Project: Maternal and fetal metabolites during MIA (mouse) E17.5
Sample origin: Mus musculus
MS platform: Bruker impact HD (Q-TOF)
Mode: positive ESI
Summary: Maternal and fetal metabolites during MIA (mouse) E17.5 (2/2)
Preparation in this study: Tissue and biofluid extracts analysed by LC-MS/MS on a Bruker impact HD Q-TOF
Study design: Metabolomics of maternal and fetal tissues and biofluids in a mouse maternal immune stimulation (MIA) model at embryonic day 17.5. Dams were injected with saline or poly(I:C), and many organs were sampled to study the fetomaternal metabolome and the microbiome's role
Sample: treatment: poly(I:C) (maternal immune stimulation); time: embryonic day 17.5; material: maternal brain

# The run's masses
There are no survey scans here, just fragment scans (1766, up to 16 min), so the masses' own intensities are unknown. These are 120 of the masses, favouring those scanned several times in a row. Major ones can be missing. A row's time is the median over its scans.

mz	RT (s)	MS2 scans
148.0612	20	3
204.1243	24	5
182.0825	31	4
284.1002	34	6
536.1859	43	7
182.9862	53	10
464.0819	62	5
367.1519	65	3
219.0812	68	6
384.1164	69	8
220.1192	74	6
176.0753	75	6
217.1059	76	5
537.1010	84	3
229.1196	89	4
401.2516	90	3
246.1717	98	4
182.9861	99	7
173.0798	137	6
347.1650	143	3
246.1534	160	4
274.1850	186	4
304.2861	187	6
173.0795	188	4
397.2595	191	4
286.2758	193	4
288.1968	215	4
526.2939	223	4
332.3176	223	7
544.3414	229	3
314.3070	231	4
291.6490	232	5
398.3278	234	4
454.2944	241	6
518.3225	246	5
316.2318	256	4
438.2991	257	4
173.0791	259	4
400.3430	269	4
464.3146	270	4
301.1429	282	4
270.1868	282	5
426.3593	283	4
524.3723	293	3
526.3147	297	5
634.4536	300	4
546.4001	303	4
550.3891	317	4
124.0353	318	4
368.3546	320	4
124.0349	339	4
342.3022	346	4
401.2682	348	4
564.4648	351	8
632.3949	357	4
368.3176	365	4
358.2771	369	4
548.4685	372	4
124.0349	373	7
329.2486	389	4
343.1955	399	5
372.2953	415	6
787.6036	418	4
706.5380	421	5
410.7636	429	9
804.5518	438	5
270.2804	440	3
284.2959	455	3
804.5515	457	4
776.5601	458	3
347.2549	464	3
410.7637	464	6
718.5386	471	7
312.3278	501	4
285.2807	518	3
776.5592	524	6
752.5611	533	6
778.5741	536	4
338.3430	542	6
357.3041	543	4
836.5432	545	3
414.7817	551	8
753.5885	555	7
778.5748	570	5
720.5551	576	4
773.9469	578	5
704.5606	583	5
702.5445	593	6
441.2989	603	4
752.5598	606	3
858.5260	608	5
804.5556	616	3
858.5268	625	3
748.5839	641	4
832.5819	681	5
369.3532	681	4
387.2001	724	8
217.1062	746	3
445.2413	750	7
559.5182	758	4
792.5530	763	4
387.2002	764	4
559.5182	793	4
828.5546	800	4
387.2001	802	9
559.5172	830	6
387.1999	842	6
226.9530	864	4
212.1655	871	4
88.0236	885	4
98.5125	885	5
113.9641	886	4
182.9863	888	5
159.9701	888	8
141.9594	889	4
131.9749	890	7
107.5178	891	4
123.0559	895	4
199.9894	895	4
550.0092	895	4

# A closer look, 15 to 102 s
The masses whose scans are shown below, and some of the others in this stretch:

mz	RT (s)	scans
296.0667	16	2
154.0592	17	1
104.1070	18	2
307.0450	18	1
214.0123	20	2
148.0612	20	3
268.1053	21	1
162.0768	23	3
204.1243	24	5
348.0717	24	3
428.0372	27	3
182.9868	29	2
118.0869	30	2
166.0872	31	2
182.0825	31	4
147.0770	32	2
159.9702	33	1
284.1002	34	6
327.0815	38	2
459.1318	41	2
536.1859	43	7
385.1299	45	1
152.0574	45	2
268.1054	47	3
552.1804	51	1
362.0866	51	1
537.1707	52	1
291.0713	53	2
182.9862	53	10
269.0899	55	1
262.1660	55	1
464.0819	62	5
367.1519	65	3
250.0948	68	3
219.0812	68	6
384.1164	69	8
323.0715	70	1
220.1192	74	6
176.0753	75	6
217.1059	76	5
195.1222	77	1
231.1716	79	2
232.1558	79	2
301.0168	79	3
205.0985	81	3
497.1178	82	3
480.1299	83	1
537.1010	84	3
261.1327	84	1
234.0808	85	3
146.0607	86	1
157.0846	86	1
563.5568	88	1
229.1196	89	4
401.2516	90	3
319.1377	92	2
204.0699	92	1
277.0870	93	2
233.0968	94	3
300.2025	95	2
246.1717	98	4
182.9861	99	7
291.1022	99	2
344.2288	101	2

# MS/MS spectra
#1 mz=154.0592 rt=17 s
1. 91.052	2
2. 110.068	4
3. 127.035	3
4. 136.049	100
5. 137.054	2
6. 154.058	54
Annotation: Best ion formula, uncertain: C4H9N3NaO2+.
Assigned peaks:
136.049 C4H7N3NaO+ (H2O lost)
154.058 C4H9N3NaO2+ precursor
Ranked candidates for C4H9N3O2 [M+Na]+:
Creatine, CN(CC(=O)O)C(=N)N, p=0.34
not listed, p=0.66

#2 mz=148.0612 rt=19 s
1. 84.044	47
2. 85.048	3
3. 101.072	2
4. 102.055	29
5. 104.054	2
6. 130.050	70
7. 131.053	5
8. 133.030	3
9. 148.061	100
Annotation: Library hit: glutamic acid; C5H9NO4; [M+H]+; NC(CCC(=O)O)C(=O)O.
Assigned peaks:
84.044 C4H6NO+ (CH2O2 + H2O lost)
102.055 C4H8NO2+ (CH2O2 lost)
130.050 C5H8NO3+ (H2O lost)
148.061 C5H10NO4+ precursor

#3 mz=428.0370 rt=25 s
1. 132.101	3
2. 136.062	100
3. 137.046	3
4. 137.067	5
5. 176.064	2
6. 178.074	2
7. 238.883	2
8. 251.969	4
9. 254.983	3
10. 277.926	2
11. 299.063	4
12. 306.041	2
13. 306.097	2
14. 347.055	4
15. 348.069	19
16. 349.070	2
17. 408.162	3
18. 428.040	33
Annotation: Tentatively Adenosine 5'-diphosphate, Nc1ncnc2c1ncn2C1OC(COP(=O)(O)OP(=O)(O)O)C(O)C1O or a related isomer (C10H15N5O10P2, [M+H]+).
Assigned peaks:
136.062 C5H6N5+
348.069 C10H15N5O7P+ (HPO3 lost)
428.040 C10H16N5O10P2+ precursor
Ranked candidates for C10H15N5O10P2 [M+H]+:
Adenosine 5'-diphosphate, Nc1ncnc2c1ncn2C1OC(COP(=O)(O)OP(=O)(O)O)C(O)C1O, p=0.46
Adenosine 3',5'-diphosphate, Nc1ncnc2c1ncn2C1OC(COP(=O)(O)O)C(OP(=O)(O)O)C1O, p=0.04
not listed, p=0.50

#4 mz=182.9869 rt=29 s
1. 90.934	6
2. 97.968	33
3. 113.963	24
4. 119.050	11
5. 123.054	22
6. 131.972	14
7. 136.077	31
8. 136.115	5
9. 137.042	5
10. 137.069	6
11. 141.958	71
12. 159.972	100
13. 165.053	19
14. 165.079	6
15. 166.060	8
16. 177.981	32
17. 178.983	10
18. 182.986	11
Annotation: Reads as inorganic or metal-containing ion.

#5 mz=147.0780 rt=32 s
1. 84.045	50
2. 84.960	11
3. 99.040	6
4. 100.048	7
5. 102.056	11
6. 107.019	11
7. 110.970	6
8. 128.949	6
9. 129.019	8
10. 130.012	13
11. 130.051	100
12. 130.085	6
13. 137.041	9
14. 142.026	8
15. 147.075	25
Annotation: Neutral losses: NH3 to 130.051, CH3NO to 102.056. Low-mass fragments fit 130.051 C5H8NO3+, 102.056 C4H8NO2+, 84.045 C4H6NO+. Commonly read as 84.045 (glutamate or glutamine fragment), though other structures fit.

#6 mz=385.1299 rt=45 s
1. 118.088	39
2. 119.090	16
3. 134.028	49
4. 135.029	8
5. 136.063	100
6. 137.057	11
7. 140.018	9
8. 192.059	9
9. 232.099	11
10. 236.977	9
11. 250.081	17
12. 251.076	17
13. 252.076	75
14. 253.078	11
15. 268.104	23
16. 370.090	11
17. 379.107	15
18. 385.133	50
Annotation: Likely S-adenosylhomocysteine, Nc1ncnc2c1ncn2C1OC(CSCCC(N)C(=O)O)C(O)C1O (C14H20N6O5S, [M+H]+).
Assigned peaks:
134.028 C4H8NO2S+ (piece *SCCC(N)C(=O)O)
136.063 C5H6N5+ protonated adenine
192.059 C9H10N3S+
252.076 C6H14N5O4S+
268.104 C10H14N5O4+
385.133 C14H21N6O5S+ precursor
Ranked candidates for C14H20N6O5S [M+H]+:
S-adenosylhomocysteine, Nc1ncnc2c1ncn2C1OC(CSCCC(N)C(=O)O)C(O)C1O, p=0.80
NC(CCSCNc1ncnc2c1ncn2C1CC(O)C(O)O1)C(=O)O, p=0.06
not listed, p=0.14

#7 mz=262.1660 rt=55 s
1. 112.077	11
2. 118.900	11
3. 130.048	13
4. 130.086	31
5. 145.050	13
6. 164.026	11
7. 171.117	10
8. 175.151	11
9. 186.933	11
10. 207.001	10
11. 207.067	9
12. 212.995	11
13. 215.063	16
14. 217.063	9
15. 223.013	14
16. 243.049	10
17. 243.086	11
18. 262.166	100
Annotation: Low-mass fragments fit 112.077 C6H10NO+.

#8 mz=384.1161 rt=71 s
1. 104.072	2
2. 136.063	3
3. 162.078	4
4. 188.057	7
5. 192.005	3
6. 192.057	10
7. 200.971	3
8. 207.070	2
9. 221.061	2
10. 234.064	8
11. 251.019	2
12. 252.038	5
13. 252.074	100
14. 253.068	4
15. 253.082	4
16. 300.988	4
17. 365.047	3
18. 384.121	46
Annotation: C14H17N5O8, [M+H]+: S-N6-succinyladenosine or an isomer (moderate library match). O=C(O)CC(Nc1ncnc2c1ncn2C1OC(CO)C(O)C1O)C(=O)O.
Assigned peaks:
136.063 C5H6N5+
162.078 C7H8N5+
188.057 C8H6N5O+
252.074 C9H10N5O4+

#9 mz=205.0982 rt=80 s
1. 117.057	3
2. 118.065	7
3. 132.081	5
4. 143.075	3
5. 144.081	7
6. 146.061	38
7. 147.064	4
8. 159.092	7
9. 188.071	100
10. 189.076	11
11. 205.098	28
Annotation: C11H12N2O2, seen as [M+H]+. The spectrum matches Tryptophan, NC(Cc1c[nH]c2ccccc12)C(=O)O (MSI level 2). The isomer O=C(O)CNCc1c[nH]c2ccccc12 fits about as well.
Assigned peaks:
118.065 C8H8N+ (C3H5NO2 lost)
132.081 C9H10N+ (C2H3NO2 lost)
144.081 C10H10N+ (CH3NO2 lost)
146.061 C9H8NO+ (C2H5NO lost)
159.092 C10H11N2+ (CH2O2 lost)
188.071 C11H10NO2+ (NH3 lost)
205.098 C11H13N2O2+ precursor

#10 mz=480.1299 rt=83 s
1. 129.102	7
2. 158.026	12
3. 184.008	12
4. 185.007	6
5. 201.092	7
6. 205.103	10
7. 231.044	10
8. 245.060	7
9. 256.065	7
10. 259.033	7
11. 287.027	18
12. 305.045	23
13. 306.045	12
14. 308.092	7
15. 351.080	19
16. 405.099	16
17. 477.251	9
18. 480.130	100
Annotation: Likely formula C17H25N3O11S ([M+H]+, ion C17H26N3O11S+). A better scan would help confirm this.
Assigned peaks:
129.102 C6H13N2O+
184.008 C7H6NO3S+
201.092 C13H13O2+
205.103 C16H13+
256.065 C11H14NO4S+
305.045 C10H13N2O7S+
308.092 C10H18N3O6S+
405.099 C15H21N2O9S+ (C2H5NO2 lost)
480.130 C17H26N3O11S+ precursor

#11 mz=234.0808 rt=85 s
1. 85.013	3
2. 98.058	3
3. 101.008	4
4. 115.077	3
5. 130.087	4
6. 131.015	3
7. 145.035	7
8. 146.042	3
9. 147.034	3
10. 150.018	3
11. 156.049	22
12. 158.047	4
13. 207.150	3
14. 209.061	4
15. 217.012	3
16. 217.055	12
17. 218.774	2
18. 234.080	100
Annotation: Best ion formula, uncertain: C9H16NO4S+. This spectrum alone may not be enough to confirm it.

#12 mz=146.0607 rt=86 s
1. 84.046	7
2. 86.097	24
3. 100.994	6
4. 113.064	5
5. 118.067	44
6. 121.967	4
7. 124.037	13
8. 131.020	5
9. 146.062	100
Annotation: Best ion formula, uncertain: C9H8NO+. A better scan would help confirm this.

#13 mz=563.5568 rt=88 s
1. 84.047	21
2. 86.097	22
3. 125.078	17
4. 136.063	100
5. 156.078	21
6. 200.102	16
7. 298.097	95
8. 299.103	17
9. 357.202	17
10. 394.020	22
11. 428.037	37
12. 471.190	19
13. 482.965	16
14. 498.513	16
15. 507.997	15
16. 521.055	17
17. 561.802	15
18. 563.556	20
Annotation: Low-mass fragments fit 86.097 C5H12N+. Commonly read as 86.097 (leucine or isoleucine immonium), though other structures fit.

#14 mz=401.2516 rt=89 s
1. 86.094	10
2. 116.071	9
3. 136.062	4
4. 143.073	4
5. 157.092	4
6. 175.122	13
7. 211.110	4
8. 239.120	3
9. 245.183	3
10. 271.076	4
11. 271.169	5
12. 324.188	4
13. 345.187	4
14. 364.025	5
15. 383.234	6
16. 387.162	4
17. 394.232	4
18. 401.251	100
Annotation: Neutral losses: C4H8 to 345.187. Low-mass fragments fit 116.071 C5H10NO2+.

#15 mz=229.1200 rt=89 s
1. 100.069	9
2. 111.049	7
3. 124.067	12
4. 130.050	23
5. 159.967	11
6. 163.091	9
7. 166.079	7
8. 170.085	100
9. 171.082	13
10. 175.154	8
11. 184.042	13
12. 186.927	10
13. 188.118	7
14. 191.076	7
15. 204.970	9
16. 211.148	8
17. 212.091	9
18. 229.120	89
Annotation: The ion is C10H17N2O4+. A better scan would help confirm this. Much of the strong signal is not assigned to this ion.

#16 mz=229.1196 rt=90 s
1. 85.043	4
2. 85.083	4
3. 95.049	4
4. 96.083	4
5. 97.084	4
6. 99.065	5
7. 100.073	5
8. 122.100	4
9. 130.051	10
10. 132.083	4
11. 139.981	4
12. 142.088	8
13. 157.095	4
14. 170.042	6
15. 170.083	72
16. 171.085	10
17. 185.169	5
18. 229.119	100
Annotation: The ion is C10H17N2O4+. A better scan would help confirm this.
Assigned peaks:
95.049 C6H7O+
130.051 C5H8NO3+ (C5H9NO lost)
170.083 C8H12NO3+ (C2H5NO lost)
229.119 C10H17N2O4+ precursor

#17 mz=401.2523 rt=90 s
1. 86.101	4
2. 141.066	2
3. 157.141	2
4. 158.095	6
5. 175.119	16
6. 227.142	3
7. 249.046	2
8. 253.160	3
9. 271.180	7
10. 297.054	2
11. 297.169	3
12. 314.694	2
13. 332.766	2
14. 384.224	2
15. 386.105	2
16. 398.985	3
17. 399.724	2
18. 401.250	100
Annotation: Neutral losses: NH3 to 384.224.

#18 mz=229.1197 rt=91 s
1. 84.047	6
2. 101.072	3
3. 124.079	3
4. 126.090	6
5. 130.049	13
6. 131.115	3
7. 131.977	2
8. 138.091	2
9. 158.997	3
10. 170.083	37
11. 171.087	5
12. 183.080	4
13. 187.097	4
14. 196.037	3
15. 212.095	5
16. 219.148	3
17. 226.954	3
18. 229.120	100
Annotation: The ion is C10H17N2O4+. A better scan would help confirm this.

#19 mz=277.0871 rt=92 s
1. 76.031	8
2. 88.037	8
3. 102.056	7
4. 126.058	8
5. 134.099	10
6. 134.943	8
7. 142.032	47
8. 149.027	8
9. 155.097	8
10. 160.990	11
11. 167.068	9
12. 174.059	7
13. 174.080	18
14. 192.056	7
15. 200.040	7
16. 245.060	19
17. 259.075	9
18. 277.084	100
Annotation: Neutral losses: CH4O to 245.060. Low-mass fragments fit 102.056 C4H8NO2+.

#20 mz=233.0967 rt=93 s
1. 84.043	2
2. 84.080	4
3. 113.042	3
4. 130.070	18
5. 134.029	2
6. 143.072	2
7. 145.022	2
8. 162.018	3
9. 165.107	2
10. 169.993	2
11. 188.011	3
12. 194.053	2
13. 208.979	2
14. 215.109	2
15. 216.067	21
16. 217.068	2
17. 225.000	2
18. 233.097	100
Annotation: The ion is C9H17N2O3S+. A better scan would help confirm this.

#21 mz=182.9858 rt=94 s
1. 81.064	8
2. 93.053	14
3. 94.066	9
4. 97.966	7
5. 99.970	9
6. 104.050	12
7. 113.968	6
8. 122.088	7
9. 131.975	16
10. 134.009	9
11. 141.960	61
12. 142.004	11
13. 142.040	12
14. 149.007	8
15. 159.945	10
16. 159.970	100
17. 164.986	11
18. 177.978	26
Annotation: Reads as inorganic or metal-containing ion.

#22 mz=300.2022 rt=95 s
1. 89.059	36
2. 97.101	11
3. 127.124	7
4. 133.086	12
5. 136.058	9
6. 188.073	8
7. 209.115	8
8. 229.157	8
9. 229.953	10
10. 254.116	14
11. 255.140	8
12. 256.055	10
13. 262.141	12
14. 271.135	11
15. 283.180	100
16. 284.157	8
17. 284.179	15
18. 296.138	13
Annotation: Best ion formula, uncertain: C12H30NO7+. This spectrum alone may not be enough to confirm it.

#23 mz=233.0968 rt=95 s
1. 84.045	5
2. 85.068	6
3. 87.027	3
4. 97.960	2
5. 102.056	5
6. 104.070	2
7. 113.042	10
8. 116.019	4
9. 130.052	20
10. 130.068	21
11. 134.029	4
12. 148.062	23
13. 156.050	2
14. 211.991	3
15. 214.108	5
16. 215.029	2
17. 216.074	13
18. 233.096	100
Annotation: Likely formula C9H16N2O3S ([M+H]+, ion C9H17N2O3S+). Class: Carboxylic acids and derivatives. A better scan would help confirm this.
Assigned peaks:
84.045 C4H6NO+
87.027 C4H7S+
102.056 C4H8NO2+
104.070 C4H10NO2+
113.042 C6H9S+
130.052 C8H6N2+•
130.068 C6H12NS+
233.096 C9H17N2O3S+ precursor

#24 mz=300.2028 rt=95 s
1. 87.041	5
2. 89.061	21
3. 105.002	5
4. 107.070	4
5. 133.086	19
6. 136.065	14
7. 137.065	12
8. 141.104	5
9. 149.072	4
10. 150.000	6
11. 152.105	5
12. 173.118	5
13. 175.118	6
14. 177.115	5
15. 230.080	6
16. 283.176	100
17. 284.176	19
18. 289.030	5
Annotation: Neutral losses: NH3 to 283.176. Low-mass fragments fit 89.061 C4H9O2+. Commonly read as 89.061 (polyethylene glycol unit), though other structures fit.

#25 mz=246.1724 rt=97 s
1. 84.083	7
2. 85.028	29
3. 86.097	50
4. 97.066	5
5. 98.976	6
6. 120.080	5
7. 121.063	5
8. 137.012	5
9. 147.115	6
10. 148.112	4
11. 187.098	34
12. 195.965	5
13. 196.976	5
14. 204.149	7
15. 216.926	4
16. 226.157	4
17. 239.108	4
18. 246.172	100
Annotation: Neutral losses: C3H9N to 187.098. Low-mass fragments fit 97.066 C6H9O+, 86.097 C5H12N+. Commonly read as 86.097 (leucine or isoleucine immonium), though other structures fit.

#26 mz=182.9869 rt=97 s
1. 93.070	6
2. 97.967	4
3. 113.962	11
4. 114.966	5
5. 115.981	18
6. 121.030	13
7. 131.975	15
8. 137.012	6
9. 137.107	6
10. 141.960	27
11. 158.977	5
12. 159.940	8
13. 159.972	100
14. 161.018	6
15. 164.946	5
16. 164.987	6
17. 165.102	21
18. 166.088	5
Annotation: Reads as inorganic or metal-containing ion.

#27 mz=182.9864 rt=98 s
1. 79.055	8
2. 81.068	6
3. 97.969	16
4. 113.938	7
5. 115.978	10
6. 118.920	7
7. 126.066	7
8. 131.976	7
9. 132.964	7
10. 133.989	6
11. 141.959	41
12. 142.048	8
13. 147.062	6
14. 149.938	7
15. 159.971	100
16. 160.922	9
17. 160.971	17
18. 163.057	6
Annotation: Reads as inorganic or metal-containing ion.

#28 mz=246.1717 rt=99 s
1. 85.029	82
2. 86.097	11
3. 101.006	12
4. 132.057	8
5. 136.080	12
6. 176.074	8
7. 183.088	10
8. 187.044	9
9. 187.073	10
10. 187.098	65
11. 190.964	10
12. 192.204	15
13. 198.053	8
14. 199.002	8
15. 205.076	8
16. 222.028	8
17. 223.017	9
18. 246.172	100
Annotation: Best ion formula, uncertain: C12H24NO4+.

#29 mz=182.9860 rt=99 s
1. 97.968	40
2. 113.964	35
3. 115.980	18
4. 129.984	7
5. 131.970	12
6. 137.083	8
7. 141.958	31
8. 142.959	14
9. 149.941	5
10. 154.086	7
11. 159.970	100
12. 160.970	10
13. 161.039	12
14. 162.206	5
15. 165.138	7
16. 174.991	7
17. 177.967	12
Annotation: Reads as inorganic or metal-containing ion.

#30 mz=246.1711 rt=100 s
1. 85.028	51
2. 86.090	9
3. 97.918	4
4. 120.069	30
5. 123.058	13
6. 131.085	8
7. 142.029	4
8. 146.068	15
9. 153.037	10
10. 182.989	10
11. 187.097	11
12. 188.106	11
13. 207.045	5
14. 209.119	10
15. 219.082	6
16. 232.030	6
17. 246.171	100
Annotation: The ion is C12H24NO4+. A better scan would help confirm this.

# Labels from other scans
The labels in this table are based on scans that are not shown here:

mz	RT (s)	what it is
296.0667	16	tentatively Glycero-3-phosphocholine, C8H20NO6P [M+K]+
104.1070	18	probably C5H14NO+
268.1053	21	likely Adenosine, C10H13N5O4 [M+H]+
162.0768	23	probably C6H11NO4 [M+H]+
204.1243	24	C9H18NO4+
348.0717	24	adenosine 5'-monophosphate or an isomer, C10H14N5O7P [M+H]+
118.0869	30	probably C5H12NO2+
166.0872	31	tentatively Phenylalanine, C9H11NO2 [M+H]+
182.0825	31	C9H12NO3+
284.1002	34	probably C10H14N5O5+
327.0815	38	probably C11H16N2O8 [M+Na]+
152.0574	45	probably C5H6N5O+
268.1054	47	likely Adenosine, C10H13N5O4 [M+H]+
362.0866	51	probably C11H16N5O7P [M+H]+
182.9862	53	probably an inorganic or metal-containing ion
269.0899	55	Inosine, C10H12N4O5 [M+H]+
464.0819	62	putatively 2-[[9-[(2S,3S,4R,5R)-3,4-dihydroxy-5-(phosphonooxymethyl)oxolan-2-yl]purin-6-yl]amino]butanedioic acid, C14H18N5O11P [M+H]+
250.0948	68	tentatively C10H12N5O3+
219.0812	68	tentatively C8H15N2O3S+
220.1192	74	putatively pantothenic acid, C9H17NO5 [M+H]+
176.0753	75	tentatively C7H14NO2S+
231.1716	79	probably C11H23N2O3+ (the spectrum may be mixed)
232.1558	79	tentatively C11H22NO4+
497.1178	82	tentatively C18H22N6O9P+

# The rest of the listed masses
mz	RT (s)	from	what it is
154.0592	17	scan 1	tentatively C4H9N3NaO2+
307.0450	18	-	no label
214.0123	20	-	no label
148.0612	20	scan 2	putatively glutamic acid, C5H9NO4 [M+H]+
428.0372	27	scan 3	tentatively Adenosine 5'-diphosphate or an isomer, C10H15N5O10P2 [M+H]+
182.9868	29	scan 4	probably an inorganic or metal-containing ion
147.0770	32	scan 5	no label
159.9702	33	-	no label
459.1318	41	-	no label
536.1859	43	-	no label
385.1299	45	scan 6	likely S-adenosylhomocysteine, C14H20N6O5S [M+H]+
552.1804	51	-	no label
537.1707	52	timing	probably [2M+H]+ of the molecule that gives 269.0899 (Inosine)
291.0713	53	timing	probably [M+Na]+ of the molecule that gives 269.0899 (Inosine)
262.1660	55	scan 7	no label
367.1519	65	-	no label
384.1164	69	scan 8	tentatively S-N6-succinyladenosine or an isomer, C14H17N5O8 [M+H]+
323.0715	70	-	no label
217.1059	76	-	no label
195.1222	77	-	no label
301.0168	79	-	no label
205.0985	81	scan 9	putatively Tryptophan or an isomer, C11H12N2O2 [M+H]+
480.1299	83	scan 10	probably C17H25N3O11S [M+H]+
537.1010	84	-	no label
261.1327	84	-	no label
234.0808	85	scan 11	tentatively C9H16NO4S+
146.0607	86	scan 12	tentatively C9H8NO+
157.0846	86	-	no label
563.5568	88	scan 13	no label
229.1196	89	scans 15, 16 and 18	probably C10H17N2O4+ (the spectrum may be mixed)
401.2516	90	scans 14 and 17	no label
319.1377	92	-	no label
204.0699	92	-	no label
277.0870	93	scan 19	no label
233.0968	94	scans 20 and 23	probably C9H16N2O3S [M+H]+
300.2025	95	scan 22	tentatively C12H30NO7+
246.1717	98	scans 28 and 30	tentatively C12H24NO4+
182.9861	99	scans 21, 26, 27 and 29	probably an inorganic or metal-containing ion
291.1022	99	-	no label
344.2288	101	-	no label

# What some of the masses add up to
- At 55 s, 3 masses probably come from one molecule, Inosine (C10H12N4O5): 269.0899 [M+H]+, 291.0713 [M+Na]+ and 537.1707 [2M+H]+.